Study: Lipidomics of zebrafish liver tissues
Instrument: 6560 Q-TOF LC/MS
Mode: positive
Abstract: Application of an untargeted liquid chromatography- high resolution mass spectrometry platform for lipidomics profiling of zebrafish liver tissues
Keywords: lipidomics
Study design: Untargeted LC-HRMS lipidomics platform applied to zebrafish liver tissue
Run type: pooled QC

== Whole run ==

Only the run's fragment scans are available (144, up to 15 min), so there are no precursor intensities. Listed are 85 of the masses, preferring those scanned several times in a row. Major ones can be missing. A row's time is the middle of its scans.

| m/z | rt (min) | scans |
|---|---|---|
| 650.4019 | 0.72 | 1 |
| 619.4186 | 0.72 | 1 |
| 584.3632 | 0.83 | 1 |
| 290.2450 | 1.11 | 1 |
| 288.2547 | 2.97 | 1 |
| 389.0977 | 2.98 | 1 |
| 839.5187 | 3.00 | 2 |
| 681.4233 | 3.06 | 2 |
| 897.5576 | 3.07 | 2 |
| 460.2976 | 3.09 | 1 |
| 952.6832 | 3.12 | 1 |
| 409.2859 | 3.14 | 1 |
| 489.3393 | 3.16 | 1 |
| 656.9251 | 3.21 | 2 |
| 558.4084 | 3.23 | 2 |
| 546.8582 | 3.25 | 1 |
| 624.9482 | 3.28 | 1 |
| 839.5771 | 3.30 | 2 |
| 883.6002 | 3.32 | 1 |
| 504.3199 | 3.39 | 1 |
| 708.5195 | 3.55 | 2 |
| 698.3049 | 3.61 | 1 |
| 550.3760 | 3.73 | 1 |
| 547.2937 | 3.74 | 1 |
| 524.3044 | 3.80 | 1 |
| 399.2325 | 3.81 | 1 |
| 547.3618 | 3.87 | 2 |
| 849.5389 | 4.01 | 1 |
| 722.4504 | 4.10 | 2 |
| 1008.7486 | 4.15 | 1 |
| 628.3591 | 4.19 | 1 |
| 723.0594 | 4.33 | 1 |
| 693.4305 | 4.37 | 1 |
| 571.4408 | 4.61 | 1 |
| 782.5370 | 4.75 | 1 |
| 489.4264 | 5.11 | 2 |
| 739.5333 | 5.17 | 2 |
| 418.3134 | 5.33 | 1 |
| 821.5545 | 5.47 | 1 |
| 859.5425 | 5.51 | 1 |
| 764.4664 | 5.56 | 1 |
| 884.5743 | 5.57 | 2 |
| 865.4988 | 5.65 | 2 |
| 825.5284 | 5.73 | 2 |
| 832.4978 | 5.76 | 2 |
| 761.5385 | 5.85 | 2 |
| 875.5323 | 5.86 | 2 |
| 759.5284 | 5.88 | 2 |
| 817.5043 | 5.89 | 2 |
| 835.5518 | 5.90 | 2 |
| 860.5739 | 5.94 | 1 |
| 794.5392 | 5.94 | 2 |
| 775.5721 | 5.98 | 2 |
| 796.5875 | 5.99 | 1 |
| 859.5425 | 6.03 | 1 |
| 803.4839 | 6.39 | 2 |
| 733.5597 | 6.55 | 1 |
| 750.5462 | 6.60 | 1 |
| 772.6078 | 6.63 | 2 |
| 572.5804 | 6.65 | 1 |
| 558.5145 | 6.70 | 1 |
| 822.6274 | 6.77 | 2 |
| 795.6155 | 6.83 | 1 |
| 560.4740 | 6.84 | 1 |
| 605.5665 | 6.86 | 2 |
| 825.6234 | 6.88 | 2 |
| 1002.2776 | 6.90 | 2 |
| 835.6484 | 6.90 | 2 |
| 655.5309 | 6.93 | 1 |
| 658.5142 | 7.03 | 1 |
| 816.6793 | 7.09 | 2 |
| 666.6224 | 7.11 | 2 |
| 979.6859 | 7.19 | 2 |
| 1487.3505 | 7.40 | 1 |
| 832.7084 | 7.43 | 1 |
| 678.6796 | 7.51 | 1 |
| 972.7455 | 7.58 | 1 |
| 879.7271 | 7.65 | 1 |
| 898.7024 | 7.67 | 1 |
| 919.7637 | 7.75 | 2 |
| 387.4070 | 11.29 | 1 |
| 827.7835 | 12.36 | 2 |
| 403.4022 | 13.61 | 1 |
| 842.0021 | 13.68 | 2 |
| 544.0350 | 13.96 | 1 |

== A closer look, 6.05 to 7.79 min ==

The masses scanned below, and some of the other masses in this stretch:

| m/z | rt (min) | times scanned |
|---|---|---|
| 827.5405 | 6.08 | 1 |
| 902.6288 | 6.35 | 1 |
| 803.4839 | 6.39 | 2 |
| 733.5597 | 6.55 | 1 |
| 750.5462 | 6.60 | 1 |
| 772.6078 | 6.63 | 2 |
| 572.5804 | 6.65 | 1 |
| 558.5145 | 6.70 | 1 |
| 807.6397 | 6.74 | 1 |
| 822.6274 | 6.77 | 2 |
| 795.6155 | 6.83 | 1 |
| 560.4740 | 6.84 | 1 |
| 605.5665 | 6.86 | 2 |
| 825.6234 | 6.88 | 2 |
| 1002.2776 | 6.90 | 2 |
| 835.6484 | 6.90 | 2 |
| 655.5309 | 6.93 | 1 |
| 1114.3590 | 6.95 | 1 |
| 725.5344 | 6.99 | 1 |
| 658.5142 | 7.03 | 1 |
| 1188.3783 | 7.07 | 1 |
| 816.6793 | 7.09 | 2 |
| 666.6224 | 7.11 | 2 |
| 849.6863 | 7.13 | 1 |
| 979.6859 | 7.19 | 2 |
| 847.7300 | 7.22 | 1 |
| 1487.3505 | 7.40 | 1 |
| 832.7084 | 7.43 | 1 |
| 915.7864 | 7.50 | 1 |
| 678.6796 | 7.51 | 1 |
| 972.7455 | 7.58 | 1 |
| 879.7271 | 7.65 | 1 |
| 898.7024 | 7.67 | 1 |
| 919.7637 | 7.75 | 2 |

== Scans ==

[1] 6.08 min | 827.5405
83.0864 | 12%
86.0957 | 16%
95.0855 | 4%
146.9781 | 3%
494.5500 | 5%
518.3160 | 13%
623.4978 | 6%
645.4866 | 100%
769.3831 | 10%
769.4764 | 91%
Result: By mass alone: 86.0957 C5H12N+, 83.0864 C6H11+. Possible markers: 86.0957 (leucine or isoleucine immonium).

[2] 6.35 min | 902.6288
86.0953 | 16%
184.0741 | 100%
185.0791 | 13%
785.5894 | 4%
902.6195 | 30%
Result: Probably PC 44:8;O, C52H88NO9P, as [M+H]+. Estimated probability 0.83.
Peak formulas, by exact mass:
- 86.0953 C5H12N+
- 184.0741 C5H15NO4P+
- 902.6195 C52H89NO9P+ (precursor)

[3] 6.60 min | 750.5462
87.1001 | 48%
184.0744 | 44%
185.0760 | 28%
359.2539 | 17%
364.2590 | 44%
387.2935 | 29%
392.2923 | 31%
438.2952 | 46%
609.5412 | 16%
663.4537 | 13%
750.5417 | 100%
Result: Tentative composition C43H77NO7P+. Estimated probability 0.82. Likely class: Glycerophospholipids.
Peak formulas, by exact mass:
- 364.2590 C18H39NO4P+
- 387.2935 C28H37N+•
- 438.2952 C21H45NO6P+
- 750.5417 C43H77NO7P+ (precursor)

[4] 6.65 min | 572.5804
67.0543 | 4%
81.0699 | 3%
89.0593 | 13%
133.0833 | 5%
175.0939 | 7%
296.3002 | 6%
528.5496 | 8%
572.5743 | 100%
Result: By mass alone: 89.0593 C4H9O2+, 81.0699 C6H9+, 67.0543 C5H7+. Possible markers: 89.0593 (polyethylene glycol unit).

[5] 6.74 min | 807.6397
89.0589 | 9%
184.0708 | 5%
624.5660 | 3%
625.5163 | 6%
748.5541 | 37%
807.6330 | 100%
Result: Ion formula C45H89N2NaO6P+; adduct and structure open.

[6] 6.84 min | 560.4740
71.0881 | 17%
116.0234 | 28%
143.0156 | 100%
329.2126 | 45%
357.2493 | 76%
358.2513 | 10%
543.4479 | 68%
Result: Tentative composition C32H66NO4S+. This scan alone may not settle the call.

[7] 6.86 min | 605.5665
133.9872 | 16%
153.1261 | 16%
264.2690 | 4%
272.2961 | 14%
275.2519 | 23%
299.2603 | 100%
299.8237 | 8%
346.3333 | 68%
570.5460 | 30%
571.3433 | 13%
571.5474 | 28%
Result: Tentative formulas, best first: C38H73N2O3+ 0.36.

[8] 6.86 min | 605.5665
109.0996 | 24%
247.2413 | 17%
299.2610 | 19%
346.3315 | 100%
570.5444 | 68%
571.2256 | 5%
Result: Tentative formulas, best first: C38H73N2O3+ 0.63. The first would be C38H72N2O3 as [M+H]+. Under C38H73N2O3+: assigned product ions: 346.3315 C20H44NO3+, 247.2413 C18H31+.

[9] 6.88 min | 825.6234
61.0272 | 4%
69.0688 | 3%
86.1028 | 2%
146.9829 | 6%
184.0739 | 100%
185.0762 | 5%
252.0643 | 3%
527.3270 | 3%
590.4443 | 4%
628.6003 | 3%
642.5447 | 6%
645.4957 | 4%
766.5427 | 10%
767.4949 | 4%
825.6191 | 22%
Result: Tentative composition C47H87NO8P+.

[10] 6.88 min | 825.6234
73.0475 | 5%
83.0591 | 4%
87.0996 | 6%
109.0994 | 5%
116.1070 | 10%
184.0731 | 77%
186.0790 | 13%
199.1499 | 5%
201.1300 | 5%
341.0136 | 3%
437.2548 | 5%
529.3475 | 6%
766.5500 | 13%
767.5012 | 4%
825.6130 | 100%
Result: Tentative composition C47H87NO8P+.

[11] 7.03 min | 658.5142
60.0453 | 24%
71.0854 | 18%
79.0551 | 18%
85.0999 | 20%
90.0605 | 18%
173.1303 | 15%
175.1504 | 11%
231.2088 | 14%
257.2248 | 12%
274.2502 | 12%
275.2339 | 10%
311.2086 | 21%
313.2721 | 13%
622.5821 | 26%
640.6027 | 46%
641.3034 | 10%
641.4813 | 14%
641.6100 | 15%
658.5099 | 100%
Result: Precursor loses NH3 to 641.4813. By mass alone: 79.0551 C6H7+, 71.0854 C5H11+, 60.0453 C2H6NO+.

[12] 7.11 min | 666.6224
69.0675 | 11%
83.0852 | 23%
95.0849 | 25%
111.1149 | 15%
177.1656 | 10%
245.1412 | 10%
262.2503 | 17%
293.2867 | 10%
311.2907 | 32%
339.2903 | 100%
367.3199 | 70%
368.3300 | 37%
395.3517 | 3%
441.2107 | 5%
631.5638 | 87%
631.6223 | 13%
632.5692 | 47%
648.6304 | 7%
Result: By mass alone: 95.0849 C7H11+, 83.0852 C6H11+.

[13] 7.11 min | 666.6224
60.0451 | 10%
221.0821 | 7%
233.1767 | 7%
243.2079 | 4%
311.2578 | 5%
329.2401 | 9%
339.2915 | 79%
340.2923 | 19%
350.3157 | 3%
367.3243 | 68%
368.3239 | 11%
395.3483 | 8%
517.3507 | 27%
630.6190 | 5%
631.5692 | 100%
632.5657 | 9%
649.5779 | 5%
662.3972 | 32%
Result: Tentative formulas, best first: C45H80NO2+ 0.61. By mass alone: 60.0451 C2H6NO+.

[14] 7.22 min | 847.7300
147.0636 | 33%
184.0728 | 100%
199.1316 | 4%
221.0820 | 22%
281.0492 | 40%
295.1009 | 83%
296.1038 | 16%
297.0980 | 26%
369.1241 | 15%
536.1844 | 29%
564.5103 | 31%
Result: Tentatively the lipid PC O-40:1 (C48H96NO7P, [M+NH4]+).

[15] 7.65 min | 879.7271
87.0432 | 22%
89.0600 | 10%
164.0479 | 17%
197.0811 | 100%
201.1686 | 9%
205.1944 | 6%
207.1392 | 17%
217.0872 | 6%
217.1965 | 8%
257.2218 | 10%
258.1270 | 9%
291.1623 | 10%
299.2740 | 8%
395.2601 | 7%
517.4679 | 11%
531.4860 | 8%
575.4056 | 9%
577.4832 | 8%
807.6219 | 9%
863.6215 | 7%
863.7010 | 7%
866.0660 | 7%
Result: Tentative composition C58H96NaO4+. Another ion of the same compound would help confirm this. Estimated probability 0.82.
Peak formulas, by exact mass:
- 87.0432 C4H7O2+
- 197.0811 C10H13O4+
- 205.1944 C15H25+
- 299.2740 C22H35+
- 395.2601 C26H35O3+
- 807.6219 C53H84NaO4+ loss of C5H12

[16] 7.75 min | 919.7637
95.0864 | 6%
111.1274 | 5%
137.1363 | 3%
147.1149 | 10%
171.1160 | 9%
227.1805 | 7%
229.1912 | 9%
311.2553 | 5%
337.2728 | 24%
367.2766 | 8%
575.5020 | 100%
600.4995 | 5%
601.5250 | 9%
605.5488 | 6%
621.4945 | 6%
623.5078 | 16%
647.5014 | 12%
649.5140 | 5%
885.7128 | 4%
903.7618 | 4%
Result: Tentative composition C59H100NO6+.

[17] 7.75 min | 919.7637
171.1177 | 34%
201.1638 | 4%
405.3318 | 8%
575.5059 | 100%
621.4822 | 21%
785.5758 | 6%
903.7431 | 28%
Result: Tentative composition C59H100NO6+. The selected precursor is its M+1 isotope peak. Estimated probability 0.76.

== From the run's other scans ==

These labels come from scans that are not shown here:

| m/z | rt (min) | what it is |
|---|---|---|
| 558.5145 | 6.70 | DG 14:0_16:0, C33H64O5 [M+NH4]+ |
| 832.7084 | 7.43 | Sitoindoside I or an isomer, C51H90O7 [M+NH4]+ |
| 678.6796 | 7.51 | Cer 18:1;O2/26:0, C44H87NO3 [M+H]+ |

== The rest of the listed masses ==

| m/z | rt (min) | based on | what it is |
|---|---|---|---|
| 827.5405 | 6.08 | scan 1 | unknown |
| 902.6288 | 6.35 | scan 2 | likely PC 44:8;O, C52H88NO9P [M+H]+ |
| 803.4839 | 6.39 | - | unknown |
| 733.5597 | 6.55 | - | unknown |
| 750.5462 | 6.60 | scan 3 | tentatively C43H77NO7P+ |
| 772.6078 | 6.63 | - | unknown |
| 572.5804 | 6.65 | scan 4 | unknown |
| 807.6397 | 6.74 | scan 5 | probably C45H89N2NaO6P+ |
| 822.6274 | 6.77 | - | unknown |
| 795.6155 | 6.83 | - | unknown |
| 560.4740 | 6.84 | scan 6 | tentatively C32H66NO4S+ |
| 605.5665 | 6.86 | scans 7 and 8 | unknown |
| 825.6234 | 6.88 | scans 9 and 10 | perhaps an isotope peak of C47H87NO8P+ |
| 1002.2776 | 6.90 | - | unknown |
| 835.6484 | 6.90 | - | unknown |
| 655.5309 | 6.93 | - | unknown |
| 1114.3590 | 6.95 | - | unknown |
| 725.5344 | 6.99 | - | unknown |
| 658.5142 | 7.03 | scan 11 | unknown |
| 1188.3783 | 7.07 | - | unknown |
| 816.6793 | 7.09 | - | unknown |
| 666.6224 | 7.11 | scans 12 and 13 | unknown |
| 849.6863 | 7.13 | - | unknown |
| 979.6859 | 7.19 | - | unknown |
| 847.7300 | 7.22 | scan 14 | tentatively PC O-40:1, C48H96NO7P [M+NH4]+ |
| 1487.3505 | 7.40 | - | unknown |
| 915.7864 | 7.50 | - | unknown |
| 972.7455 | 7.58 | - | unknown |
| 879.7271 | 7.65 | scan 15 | tentatively C58H96NaO4+ |
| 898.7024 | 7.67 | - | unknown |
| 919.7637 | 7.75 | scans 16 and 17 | perhaps an isotope peak of C59H100NO6+ |